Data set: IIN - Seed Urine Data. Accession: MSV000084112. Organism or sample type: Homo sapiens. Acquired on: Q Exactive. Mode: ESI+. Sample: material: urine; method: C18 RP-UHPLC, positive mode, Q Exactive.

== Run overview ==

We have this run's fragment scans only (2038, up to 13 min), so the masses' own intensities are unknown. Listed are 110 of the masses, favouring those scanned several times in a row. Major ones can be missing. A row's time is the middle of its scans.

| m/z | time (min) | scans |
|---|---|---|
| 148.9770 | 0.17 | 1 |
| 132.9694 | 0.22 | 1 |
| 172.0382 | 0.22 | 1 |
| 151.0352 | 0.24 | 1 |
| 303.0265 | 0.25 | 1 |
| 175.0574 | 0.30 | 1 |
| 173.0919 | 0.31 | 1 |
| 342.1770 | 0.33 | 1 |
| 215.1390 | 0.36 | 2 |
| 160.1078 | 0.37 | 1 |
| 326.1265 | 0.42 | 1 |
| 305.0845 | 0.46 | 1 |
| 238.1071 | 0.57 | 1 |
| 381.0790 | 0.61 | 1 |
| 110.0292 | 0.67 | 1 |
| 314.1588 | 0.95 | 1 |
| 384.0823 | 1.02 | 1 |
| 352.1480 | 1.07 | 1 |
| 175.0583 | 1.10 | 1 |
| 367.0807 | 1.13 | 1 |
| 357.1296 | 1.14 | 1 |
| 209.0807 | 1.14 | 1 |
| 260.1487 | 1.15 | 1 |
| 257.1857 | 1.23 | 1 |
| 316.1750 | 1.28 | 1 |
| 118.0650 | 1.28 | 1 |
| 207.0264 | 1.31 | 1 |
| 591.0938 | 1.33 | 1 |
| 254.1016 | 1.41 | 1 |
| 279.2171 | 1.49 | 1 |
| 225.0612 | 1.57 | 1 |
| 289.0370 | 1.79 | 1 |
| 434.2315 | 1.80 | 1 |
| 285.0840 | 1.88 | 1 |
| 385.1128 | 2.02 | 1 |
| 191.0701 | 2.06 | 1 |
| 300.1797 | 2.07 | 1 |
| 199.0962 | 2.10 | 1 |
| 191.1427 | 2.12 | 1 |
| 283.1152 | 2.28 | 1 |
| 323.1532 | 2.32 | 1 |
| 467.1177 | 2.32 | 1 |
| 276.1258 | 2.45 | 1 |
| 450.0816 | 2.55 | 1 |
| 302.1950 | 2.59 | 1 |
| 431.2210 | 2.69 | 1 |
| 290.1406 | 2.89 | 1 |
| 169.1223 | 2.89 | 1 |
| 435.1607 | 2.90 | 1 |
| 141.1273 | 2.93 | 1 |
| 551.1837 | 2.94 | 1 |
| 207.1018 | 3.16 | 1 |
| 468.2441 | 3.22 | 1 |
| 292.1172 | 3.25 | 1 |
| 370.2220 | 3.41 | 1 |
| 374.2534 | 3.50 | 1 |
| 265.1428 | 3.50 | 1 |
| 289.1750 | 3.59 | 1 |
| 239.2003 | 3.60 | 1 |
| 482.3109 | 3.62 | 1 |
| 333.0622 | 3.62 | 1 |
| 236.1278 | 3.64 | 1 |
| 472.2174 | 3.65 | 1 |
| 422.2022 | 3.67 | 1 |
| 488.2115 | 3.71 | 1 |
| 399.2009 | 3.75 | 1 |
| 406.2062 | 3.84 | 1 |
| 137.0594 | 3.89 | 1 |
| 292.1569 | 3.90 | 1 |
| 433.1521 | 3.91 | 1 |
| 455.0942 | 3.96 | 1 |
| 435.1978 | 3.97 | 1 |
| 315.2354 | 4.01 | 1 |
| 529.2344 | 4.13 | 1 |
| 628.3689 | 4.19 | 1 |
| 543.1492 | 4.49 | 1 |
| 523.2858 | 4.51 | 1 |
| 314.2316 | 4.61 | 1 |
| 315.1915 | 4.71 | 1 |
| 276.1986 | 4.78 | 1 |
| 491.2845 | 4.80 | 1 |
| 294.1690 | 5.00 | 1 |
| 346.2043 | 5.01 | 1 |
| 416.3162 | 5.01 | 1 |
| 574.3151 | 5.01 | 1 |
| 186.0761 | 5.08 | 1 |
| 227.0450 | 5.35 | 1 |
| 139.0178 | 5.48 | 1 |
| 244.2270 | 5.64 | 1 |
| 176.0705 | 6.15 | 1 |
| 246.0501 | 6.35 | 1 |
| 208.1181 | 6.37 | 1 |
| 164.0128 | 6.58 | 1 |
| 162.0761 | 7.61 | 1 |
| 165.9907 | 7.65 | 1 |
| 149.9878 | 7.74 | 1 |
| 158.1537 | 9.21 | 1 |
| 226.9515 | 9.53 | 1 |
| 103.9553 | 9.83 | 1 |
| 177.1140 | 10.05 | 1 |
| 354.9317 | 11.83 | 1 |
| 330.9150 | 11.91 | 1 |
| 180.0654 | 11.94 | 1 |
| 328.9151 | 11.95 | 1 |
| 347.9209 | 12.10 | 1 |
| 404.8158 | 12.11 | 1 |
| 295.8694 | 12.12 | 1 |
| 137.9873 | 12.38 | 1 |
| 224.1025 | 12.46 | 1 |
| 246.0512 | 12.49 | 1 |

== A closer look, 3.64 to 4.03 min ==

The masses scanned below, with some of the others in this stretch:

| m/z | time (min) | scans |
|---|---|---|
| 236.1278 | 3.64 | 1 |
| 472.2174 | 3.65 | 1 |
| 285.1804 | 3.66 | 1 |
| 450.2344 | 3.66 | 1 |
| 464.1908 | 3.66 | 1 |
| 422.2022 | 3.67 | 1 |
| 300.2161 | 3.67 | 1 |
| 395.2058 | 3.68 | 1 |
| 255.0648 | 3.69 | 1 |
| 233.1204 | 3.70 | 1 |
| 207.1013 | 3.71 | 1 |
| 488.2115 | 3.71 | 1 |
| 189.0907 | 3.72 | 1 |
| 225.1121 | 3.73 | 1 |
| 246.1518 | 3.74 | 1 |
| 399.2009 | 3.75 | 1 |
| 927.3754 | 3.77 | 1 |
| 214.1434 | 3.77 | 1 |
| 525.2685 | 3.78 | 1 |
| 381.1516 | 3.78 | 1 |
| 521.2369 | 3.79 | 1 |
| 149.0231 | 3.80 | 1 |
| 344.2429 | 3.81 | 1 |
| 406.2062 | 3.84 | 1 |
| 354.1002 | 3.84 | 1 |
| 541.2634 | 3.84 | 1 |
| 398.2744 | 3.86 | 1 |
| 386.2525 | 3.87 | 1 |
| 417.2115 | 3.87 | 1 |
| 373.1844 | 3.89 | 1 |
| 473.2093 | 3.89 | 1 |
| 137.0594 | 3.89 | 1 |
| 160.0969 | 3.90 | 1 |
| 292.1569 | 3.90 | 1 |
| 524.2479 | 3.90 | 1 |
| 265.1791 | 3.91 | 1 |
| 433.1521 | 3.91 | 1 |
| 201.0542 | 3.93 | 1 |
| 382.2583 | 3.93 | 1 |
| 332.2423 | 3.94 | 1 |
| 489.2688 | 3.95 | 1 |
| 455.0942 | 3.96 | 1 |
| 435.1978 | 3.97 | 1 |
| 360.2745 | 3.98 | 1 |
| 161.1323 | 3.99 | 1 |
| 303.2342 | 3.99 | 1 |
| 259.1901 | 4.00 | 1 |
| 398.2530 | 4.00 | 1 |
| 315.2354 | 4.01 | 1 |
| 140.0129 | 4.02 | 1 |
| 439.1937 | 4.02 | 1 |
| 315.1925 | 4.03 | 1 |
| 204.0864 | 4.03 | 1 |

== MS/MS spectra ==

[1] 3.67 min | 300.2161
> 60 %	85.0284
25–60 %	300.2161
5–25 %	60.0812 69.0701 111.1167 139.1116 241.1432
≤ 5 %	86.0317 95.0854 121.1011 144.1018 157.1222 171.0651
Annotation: Level 3: CAR 9:1 | C16H29NO4 | [M+H]+.
Peak assignments: 60.0812 C3H10N+ | 69.0701 C5H9+ | 85.0284 C4H5O2+ | 111.1167 C8H15+ | 139.1116 C9H15O+ | 241.1432 C13H21O4+ (C3H9N lost) | 300.2161 C16H30NO4+ (precursor)

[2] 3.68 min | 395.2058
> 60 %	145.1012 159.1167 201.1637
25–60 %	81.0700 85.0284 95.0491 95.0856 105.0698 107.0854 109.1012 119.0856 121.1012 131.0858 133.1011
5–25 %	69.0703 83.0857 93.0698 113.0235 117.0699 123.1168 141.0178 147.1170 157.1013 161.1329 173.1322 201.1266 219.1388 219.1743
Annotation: Ion formula probably C21H31O7+.
Peak assignments: 69.0703 C5H9+ | 81.0700 C6H9+ | 83.0857 C6H11+ | 85.0284 C4H5O2+ | 93.0698 C7H9+ | 95.0491 C6H7O+ | 95.0856 C7H11+ | 105.0698 C8H9+ | 107.0854 C8H11+ | 109.1012 C8H13+ | 113.0235 C5H5O3+ | 117.0699 C9H9+ | 119.0856 C9H11+ | 121.1012 C9H13+ | 123.1168 C9H15+ | 131.0858 C10H11+ | 133.1011 C10H13+ | 141.0178 C6H5O4+ | 145.1012 C11H13+ | 147.1170 C11H15+ | 157.1013 C12H13+ | 159.1167 C12H15+ | 161.1329 C12H17+ | 173.1322 C13H17+ | 201.1266 C14H17O+ | 201.1637 C15H21+ | 219.1388 C14H19O2+ | 219.1743 C15H23O+

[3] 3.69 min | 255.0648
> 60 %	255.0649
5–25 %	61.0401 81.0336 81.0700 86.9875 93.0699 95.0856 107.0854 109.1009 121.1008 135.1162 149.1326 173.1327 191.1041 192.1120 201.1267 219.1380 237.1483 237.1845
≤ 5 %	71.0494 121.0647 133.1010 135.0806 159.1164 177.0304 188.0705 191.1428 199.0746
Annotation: Ion formula probably C15H11O4+. This spectrum alone may not be enough to confirm it.

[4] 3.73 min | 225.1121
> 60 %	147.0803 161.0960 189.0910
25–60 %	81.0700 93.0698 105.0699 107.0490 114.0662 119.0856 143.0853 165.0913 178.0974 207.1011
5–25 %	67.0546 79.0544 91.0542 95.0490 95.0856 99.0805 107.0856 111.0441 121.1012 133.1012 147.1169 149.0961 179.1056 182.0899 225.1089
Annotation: Ion C12H17O4+, likely [M+H]+ of C12H16O4; structure open. This scan alone may not settle the call.
Peak assignments: 67.0546 C5H7+ | 79.0544 C6H7+ | 81.0700 C6H9+ | 91.0542 C7H7+ | 93.0698 C7H9+ | 95.0490 C6H7O+ | 95.0856 C7H11+ | 99.0805 C6H11O+ | 105.0699 C8H9+ | 107.0490 C7H7O+ | 107.0856 C8H11+ | 111.0441 C6H7O2+ | 119.0856 C9H11+ | 121.1012 C9H13+ | 133.1012 C10H13+ (C2H4O4 lost) | 143.0853 C11H11+ | 147.0803 C10H11O+ (C2H6O3 lost) | 147.1169 C11H15+ (CH2O4 lost) | 149.0961 C10H13O+ (C2H4O3 lost) | 161.0960 C11H13O+ (CH2O2 + H2O lost) | 165.0913 C10H13O2+ (C2H4O2 lost) | 189.0910 C12H13O2+ (2 H2O lost) | 207.1011 C12H15O3+ (H2O lost)

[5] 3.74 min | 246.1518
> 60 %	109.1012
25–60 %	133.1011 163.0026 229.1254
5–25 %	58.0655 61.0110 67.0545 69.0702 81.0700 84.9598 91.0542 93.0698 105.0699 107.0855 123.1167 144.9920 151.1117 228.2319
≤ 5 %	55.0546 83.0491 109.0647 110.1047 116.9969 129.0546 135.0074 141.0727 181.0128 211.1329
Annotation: Ion C12H24NO2S+, likely [M+NH4]+ of C12H20O2S; structure open.
Peak assignments: 61.0110 C2H5S+ | 67.0545 C5H7+ | 69.0702 C5H9+ | 81.0700 C6H9+ | 91.0542 C7H7+ | 93.0698 C7H9+ | 105.0699 C8H9+ | 107.0855 C8H11+ | 109.1012 C8H13+ | 123.1167 C9H15+ | 133.1011 C10H13+ | 151.1117 C10H15O+ | 229.1254 C12H21O2S+ (NH3 lost)

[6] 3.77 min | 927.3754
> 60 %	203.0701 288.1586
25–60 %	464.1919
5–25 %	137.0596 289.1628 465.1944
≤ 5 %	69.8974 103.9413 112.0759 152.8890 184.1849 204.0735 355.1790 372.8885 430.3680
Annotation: Ion formula probably C46H59N2O18+. This ion alone may not settle the call.
Peak assignments: 137.0596 C8H9O2+ | 203.0701 C12H11O3+ | 288.1586 C17H22NO3+ | 464.1919 C23H30NO9+

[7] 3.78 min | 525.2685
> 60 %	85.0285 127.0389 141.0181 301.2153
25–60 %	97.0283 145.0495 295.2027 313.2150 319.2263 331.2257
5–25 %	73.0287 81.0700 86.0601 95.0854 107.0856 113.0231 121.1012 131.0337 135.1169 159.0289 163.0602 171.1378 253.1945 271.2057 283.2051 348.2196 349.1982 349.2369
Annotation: Ion formula probably C27H41O10+.
Peak assignments: 73.0287 C3H5O2+ | 81.0700 C6H9+ | 85.0285 C4H5O2+ | 95.0854 C7H11+ | 97.0283 C5H5O2+ | 107.0856 C8H11+ | 113.0231 C5H5O3+ | 121.1012 C9H13+ | 127.0389 C6H7O3+ | 131.0337 C5H7O4+ | 135.1169 C10H15+ | 141.0181 C6H5O4+ | 145.0495 C6H9O4+ | 159.0289 C6H7O5+ | 163.0602 C6H11O5+ | 171.1378 C10H19O2+ | 253.1945 C19H25+ | 271.2057 C19H27O+ | 283.2051 C20H27O+ | 301.2153 C20H29O2+ | 313.2150 C21H29O2+ | 319.2263 C20H31O3+ | 331.2257 C21H31O3+ | 349.2369 C21H33O4+

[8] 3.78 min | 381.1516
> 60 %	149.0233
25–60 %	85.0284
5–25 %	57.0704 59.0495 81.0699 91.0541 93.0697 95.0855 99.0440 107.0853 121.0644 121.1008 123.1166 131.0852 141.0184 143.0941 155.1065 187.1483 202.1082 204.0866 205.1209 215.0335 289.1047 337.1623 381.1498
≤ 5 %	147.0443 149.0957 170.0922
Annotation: Low-mass fragments fit 155.1065 C9H15O2+, 141.0184 C6H5O4+, 131.0852 C10H11+, 123.1166 C9H15+, 121.1008 C9H13+, 107.0853 C8H11+, 99.0440 C5H7O2+, 95.0855 C7H11+, 93.0697 C7H9+, 91.0541 C7H7+, 85.0284 C4H5O2+, 81.0699 C6H9+, 59.0495 C3H7O+, 57.0704 C4H9+. No confident formula. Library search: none.

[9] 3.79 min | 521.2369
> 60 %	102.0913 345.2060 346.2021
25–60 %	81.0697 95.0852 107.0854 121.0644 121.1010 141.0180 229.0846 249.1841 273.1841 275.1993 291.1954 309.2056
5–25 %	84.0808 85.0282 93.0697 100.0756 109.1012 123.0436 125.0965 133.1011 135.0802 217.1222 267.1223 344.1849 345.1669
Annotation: Losses from the precursor: C6H8O6 to 345.2060. Low-mass fragments fit 135.0802 C9H11O+, 133.1011 C10H13+, 125.0965 C8H13O+, 121.1010 C9H13+, 109.1012 C8H13+, 107.0854 C8H11+, 102.0913 C5H12NO+, 100.0756 C5H10NO+, 95.0852 C7H11+, 93.0697 C7H9+, 85.0282 C4H5O2+, 84.0808 C5H10N+, 81.0697 C6H9+. No confident formula. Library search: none.

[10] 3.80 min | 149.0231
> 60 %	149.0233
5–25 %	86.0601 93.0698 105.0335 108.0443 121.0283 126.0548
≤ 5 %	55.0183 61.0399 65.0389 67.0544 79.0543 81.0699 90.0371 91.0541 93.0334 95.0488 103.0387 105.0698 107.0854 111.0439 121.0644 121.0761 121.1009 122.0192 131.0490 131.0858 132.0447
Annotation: The ion is C8H5O3+. This scan alone may not settle the call.

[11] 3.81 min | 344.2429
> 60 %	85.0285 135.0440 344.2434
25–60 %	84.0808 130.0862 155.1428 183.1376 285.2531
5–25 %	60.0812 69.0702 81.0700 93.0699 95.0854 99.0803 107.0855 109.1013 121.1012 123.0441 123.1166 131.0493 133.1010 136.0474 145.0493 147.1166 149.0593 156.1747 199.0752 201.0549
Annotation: [M+H]+ of CAR 11:1;O, C18H33NO5 (rule-based lipid annotation).
Peak assignments: 60.0812 C3H10N+ | 69.0702 C5H9+ | 81.0700 C6H9+ | 84.0808 C5H10N+ | 85.0285 C4H5O2+ | 93.0699 C7H9+ | 95.0854 C7H11+ | 99.0803 C6H11O+ | 107.0855 C8H11+ | 109.1013 C8H13+ | 121.1012 C9H13+ | 123.0441 C7H7O2+ | 123.1166 C9H15+ | 130.0862 C6H12NO2+ | 131.0493 C9H7O+ | 133.1010 C10H13+ | 135.0440 C8H7O2+ | 145.0493 C6H9O4+ | 147.1166 C11H15+ | 149.0593 C9H9O2+ | 155.1428 C10H19O+ | 156.1747 C10H22N+ | 183.1376 C11H19O2+ | 344.2434 C18H34NO5+ (precursor)

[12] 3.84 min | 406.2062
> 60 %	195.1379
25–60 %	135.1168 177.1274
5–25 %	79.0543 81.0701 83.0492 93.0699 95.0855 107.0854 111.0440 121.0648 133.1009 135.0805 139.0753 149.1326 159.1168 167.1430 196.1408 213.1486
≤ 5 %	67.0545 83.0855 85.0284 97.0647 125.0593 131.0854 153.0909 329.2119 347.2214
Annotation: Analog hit: 2-[2-[(Z)-pent-2-enyl]-3-[3,4,5-trihydroxy-6-(hydroxymethyl)oxan-2-yl]oxycyclopentyl]acetic acid | CCC=CCC1C(CC(=O)O)CCC1OC1OC(CO)C(O)C(O)C1O | [M+NH4]+ | delta +13.9793 | +O -H2. Ion C18H32NO9+, neutral C18H28O9. The link is tentative.
Peak assignments: 67.0545 C5H7+ | 79.0543 C6H7+ | 81.0701 C6H9+ | 83.0492 C5H7O+ | 85.0284 C4H5O2+ | 93.0699 C7H9+ | 95.0855 C7H11+ | 97.0647 C6H9O+ | 107.0854 C8H11+ | 111.0440 C6H7O2+ | 121.0648 C8H9O+ | 125.0593 C7H9O2+ | 133.1009 C10H13+ | 135.0805 C9H11O+ | 135.1168 C10H15+ | 139.0753 C8H11O2+ | 149.1326 C11H17+ | 153.0909 C9H13O2+ | 159.1168 C12H15+ | 177.1274 C12H17O+ | 195.1379 C12H19O2+

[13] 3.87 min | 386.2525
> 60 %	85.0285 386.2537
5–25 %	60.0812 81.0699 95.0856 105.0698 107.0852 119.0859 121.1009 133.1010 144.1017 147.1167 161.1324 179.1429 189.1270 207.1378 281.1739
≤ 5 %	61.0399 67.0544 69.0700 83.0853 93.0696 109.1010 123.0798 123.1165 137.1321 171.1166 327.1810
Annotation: CAR 13:2;O2, C20H35NO6, [M+H]+; acylcarnitine by its class-specific fragments.
Peak assignments: 60.0812 C3H10N+ | 67.0544 C5H7+ | 69.0700 C5H9+ | 81.0699 C6H9+ | 83.0853 C6H11+ | 85.0285 C4H5O2+ | 93.0696 C7H9+ | 95.0856 C7H11+ | 105.0698 C8H9+ | 107.0852 C8H11+ | 109.1010 C8H13+ | 119.0859 C9H11+ | 121.1009 C9H13+ | 123.0798 C8H11O+ | 123.1165 C9H15+ | 133.1010 C10H13+ | 137.1321 C10H17+ | 144.1017 C7H14NO2+ | 147.1167 C11H15+ | 161.1324 C12H17+ | 171.1166 C13H15+ | 179.1429 C12H19O+ | 189.1270 C13H17O+ | 207.1378 C13H19O2+ | 281.1739 C16H25O4+ | 327.1810 C17H27O6+ (C3H9N lost) | 386.2537 C20H36NO6+ (precursor)

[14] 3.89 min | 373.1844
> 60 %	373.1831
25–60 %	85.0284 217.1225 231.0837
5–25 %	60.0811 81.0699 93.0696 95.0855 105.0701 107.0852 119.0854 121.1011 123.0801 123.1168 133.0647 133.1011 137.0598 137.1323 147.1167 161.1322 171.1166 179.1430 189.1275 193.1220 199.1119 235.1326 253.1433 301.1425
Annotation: Losses from the precursor: C6H12O6 to 193.1220. Low-mass fragments fit 171.1166 C13H15+, 161.1322 C12H17+, 147.1167 C11H15+, 137.1323 C10H17+, 133.1011 C10H13+, 123.1168 C9H15+, 121.1011 C9H13+, 119.0854 C9H11+, 107.0852 C8H11+, 105.0701 C8H9+, 95.0855 C7H11+, 93.0696 C7H9+, 85.0284 C4H5O2+, 81.0699 C6H9+, 60.0811 C3H10N+. No confident formula. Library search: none.

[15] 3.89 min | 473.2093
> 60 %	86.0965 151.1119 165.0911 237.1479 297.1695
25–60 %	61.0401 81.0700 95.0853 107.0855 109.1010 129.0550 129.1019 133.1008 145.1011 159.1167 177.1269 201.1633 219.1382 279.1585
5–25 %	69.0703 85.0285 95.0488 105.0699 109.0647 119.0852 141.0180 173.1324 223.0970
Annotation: Low-mass fragments fit 173.1324 C13H17+, 159.1167 C12H15+, 151.1119 C10H15O+, 145.1011 C11H13+, 133.1008 C10H13+, 129.0550 C6H9O3+, 119.0852 C9H11+, 109.1010 C8H13+, 109.0647 C7H9O+, 107.0855 C8H11+, 105.0699 C8H9+, 95.0853 C7H11+, 86.0965 C5H12N+, 85.0285 C4H5O2+, 81.0700 C6H9+, 69.0703 C5H9+. Formula candidates: C25H33N2O5S+ 0.33. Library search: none.

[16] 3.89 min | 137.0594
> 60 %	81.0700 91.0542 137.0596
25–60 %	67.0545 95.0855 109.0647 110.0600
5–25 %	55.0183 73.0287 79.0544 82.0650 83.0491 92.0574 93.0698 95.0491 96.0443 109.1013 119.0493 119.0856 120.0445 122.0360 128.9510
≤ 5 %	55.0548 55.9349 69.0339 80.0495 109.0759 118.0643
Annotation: Ion C8H9O2+, likely [M+H]+ of C8H8O2; structure open.
Candidates for C8H8O2 [M+H]+, with the chance of each: 4-ethylcyclohexa-3,5-diene-1,2-dione, CCC1=CC(=O)C(=O)C=C1 0.05 | 3-ethylcyclohexa-3,5-diene-1,2-dione, CCC1=CC=CC(=O)C1=O 0.05 | 2,6-Dimethylbenzoquinone, CC1=CC(=O)C=C(C)C1=O 0.04 | not listed 0.86
Peak assignments: 55.0183 C3H3O+ (C5H6O lost) | 55.0548 C4H7+ (C4H2O2 lost) | 67.0545 C5H7+ (C3H2O2 lost) | 69.0339 C4H5O+ (C4H4O lost) | 73.0287 C3H5O2+ (C5H4 lost) | 79.0544 C6H7+ (C2H2O2 lost) | 81.0700 C6H9+ (C2O2 lost) | 83.0491 C5H7O+ (C3H2O lost) | 91.0542 C7H7+ (CH2O2 lost) | 93.0698 C7H9+ (CO2 lost) | 95.0491 C6H7O+ (C2H2O lost) | 109.0647 C7H9O+ (CO lost) | 119.0493 C8H7O+ (H2O lost) | 122.0360 C7H6O2+• | 137.0596 C8H9O2+ (precursor)

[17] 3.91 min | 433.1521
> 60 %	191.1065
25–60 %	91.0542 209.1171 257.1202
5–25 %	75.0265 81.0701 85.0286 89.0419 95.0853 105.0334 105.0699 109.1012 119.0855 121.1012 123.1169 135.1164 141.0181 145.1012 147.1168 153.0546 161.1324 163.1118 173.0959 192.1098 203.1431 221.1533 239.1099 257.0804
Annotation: Losses from the precursor: C6H8O6 to 257.1202. Formula candidates: C19H29O9S+ 0.86. The first would be C19H28O9S as [M+H]+. Under C19H29O9S+: assigned ions: 257.1202 C13H21O3S+, 239.1099 C13H19O2S+, 221.1533 C14H21O2+, 209.1171 C12H17O3+, 203.1431 C14H19O+, 191.1065 C12H15O2+, 173.0959 C12H13O+, 163.1118 C11H15O+, 161.1324 C12H17+, 153.0546 C8H9O3+, 147.1168 C11H15+, 145.1012 C11H13+, 141.0181 C6H5O4+, 135.1164 C10H15+, 123.1169 C9H15+, 121.1012 C9H13+, 119.0855 C9H11+, 109.1012 C8H13+, 105.0699 C8H9+, 105.0334 C7H5O+, 95.0853 C7H11+, 91.0542 C7H7+, 89.0419 C4H9S+, 85.0286 C4H5O2+, 81.0701 C6H9+, 75.0265 C3H7S+. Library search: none.

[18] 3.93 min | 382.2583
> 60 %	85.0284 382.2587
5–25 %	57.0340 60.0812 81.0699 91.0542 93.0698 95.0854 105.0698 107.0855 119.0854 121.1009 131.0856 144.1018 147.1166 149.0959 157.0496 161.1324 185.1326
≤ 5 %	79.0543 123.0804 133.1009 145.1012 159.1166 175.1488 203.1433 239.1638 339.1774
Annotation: [M+H]+ of CAR 14:3;O, C21H35NO5 (rule-based lipid annotation).
Peak assignments: 57.0340 C3H5O+ | 60.0812 C3H10N+ | 79.0543 C6H7+ | 81.0699 C6H9+ | 85.0284 C4H5O2+ | 91.0542 C7H7+ | 93.0698 C7H9+ | 95.0854 C7H11+ | 105.0698 C8H9+ | 107.0855 C8H11+ | 119.0854 C9H11+ | 121.1009 C9H13+ | 123.0804 C8H11O+ | 131.0856 C10H11+ | 133.1009 C10H13+ | 144.1018 C7H14NO2+ | 145.1012 C11H13+ | 147.1166 C11H15+ | 149.0959 C10H13O+ | 157.0496 C7H9O4+ | 159.1166 C12H15+ | 161.1324 C12H17+ | 175.1488 C13H19+ | 185.1326 C14H17+ | 203.1433 C14H19O+ | 239.1638 C14H23O3+ | 382.2587 C21H36NO5+ (precursor)

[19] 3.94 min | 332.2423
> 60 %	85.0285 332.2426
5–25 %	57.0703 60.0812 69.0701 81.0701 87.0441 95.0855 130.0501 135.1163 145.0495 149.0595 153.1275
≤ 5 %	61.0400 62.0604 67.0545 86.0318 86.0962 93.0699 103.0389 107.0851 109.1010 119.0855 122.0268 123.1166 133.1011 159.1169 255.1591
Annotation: Level 3: CAR 10:0;O | C17H33NO5 | [M+H]+. Only the carbons, unsaturation and extra oxygens of the chain are known.
Peak assignments: 57.0703 C4H9+ | 60.0812 C3H10N+ | 69.0701 C5H9+ | 81.0701 C6H9+ | 85.0285 C4H5O2+ | 87.0441 C4H7O2+ | 95.0855 C7H11+ | 103.0389 C4H7O3+ | 107.0851 C8H11+ | 109.1010 C8H13+ | 130.0501 C5H8NO3+ | 133.1011 C10H13+ | 135.1163 C10H15+ | 145.0495 C6H9O4+ | 149.0595 C9H9O2+ | 153.1275 C10H17O+ | 332.2426 C17H34NO5+ (precursor)

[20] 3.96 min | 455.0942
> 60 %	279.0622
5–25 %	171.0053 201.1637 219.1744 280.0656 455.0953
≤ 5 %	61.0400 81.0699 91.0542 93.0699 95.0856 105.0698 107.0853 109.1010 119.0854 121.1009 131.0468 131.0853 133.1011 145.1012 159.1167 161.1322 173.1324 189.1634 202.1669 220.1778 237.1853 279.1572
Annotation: Ion C21H20NaO10+, likely [M+Na]+ of C21H20O10; structure open.
Peak assignments: 145.1012 C11H13+ | 279.0622 C15H12NaO4+ | 455.0953 C21H20NaO10+ (precursor)

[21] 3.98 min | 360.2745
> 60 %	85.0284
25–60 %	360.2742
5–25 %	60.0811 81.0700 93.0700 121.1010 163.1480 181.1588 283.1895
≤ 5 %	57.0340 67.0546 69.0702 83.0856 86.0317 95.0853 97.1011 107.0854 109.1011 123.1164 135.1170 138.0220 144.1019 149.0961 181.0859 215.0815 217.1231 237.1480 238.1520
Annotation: CAR 12:0;O, C19H37NO5, [M+H]+; acylcarnitine by its class-specific fragments.
Peak assignments: 60.0811 C3H10N+ | 81.0700 C6H9+ | 85.0284 C4H5O2+ | 93.0700 C7H9+ | 95.0853 C7H11+ | 121.1010 C9H13+ | 163.1480 C12H19+ | 181.1588 C12H21O+ | 283.1895 C16H27O4+ | 360.2742 C19H38NO5+ (precursor)

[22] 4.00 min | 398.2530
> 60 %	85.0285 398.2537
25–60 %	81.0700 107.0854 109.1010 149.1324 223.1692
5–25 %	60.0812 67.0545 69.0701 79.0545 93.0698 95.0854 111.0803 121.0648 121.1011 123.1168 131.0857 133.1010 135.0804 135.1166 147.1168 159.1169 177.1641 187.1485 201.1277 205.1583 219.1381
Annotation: Lipid: CAR 14:3;O2 (C21H35NO6, [M+H]+).
Peak assignments: 60.0812 C3H10N+ | 67.0545 C5H7+ | 69.0701 C5H9+ | 79.0545 C6H7+ | 81.0700 C6H9+ | 85.0285 C4H5O2+ | 93.0698 C7H9+ | 95.0854 C7H11+ | 107.0854 C8H11+ | 109.1010 C8H13+ | 111.0803 C7H11O+ | 121.0648 C8H9O+ | 121.1011 C9H13+ | 123.1168 C9H15+ | 131.0857 C10H11+ | 133.1010 C10H13+ | 135.0804 C9H11O+ | 135.1166 C10H15+ | 147.1168 C11H15+ | 149.1324 C11H17+ | 159.1169 C12H15+ | 177.1641 C13H21+ | 187.1485 C14H19+ | 201.1277 C14H17O+ | 205.1583 C14H21O+ | 219.1381 C14H19O2+ | 223.1692 C14H23O2+ | 398.2537 C21H36NO6+ (precursor)

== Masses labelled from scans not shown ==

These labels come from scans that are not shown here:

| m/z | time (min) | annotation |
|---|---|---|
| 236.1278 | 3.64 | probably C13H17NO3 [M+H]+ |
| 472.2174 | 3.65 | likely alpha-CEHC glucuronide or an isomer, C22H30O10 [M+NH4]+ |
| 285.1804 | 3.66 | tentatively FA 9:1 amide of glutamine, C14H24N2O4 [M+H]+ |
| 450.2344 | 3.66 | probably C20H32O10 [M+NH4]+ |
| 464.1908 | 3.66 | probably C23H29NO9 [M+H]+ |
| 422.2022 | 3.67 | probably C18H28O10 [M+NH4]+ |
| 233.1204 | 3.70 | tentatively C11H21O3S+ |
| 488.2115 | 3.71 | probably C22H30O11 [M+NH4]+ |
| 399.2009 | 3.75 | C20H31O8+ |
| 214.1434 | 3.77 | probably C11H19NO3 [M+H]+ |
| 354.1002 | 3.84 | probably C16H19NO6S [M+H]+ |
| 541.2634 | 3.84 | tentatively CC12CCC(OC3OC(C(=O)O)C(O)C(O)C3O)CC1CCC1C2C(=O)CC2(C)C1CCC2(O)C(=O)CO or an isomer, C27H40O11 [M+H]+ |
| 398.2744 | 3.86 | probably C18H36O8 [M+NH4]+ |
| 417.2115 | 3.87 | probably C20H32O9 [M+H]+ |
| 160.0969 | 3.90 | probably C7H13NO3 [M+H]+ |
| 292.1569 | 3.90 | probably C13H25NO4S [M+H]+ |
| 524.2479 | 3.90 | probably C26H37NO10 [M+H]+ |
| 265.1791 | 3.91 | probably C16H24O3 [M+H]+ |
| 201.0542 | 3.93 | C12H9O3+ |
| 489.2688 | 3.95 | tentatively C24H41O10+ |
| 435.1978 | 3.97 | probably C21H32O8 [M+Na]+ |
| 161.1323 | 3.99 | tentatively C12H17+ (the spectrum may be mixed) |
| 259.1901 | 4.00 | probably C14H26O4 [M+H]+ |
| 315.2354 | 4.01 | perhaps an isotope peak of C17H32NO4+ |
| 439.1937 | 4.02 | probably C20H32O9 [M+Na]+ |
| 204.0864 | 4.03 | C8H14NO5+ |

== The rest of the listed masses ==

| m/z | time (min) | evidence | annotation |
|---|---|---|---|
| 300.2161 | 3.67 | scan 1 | CAR 9:1, C16H29NO4 [M+H]+ |
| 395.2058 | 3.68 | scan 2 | tentatively C21H31O7+ |
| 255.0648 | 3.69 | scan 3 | tentatively C15H11O4+ |
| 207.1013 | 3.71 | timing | probably [M+H-H2O]+ of the molecule that gives 225.1121 (C12H16O4) |
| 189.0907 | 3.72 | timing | probably [M+H-2H2O]+ of the molecule that gives 225.1121 (C12H16O4) |
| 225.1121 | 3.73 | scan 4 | probably C12H16O4 [M+H]+ |
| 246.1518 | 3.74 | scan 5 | probably C12H20O2S [M+NH4]+ |
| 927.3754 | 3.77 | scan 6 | tentatively C46H59N2O18+ |
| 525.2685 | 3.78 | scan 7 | tentatively C27H41O10+ |
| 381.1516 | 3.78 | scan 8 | unlabelled |
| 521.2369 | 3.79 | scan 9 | unlabelled |
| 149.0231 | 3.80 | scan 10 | probably C8H5O3+ |
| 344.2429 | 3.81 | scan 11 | CAR 11:1;O, C18H33NO5 [M+H]+ |
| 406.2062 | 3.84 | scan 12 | probably C18H28O9 [M+NH4]+ |
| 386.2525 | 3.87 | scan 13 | CAR 13:2;O2, C20H35NO6 [M+H]+ |
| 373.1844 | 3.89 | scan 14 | unlabelled |
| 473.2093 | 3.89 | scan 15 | unlabelled |
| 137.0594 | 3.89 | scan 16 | probably C8H8O2 [M+H]+ |
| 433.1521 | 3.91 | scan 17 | unlabelled |
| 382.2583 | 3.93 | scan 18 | CAR 14:3;O, C21H35NO5 [M+H]+ |
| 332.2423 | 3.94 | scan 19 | CAR 10:0;O, C17H33NO5 [M+H]+ |
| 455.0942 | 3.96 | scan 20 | probably C21H20O10 [M+Na]+ |
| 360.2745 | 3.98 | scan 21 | CAR 12:0;O, C19H37NO5 [M+H]+ |
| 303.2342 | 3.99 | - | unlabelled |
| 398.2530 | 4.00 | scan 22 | CAR 14:3;O2, C21H35NO6 [M+H]+ |
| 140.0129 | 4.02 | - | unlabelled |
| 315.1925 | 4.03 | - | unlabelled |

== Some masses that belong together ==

- At 3.73 min, 3 masses probably come from one molecule, C12H16O4: 225.1121 [M+H]+, 207.1013 [M+H-H2O]+ and 189.0907 [M+H-2H2O]+.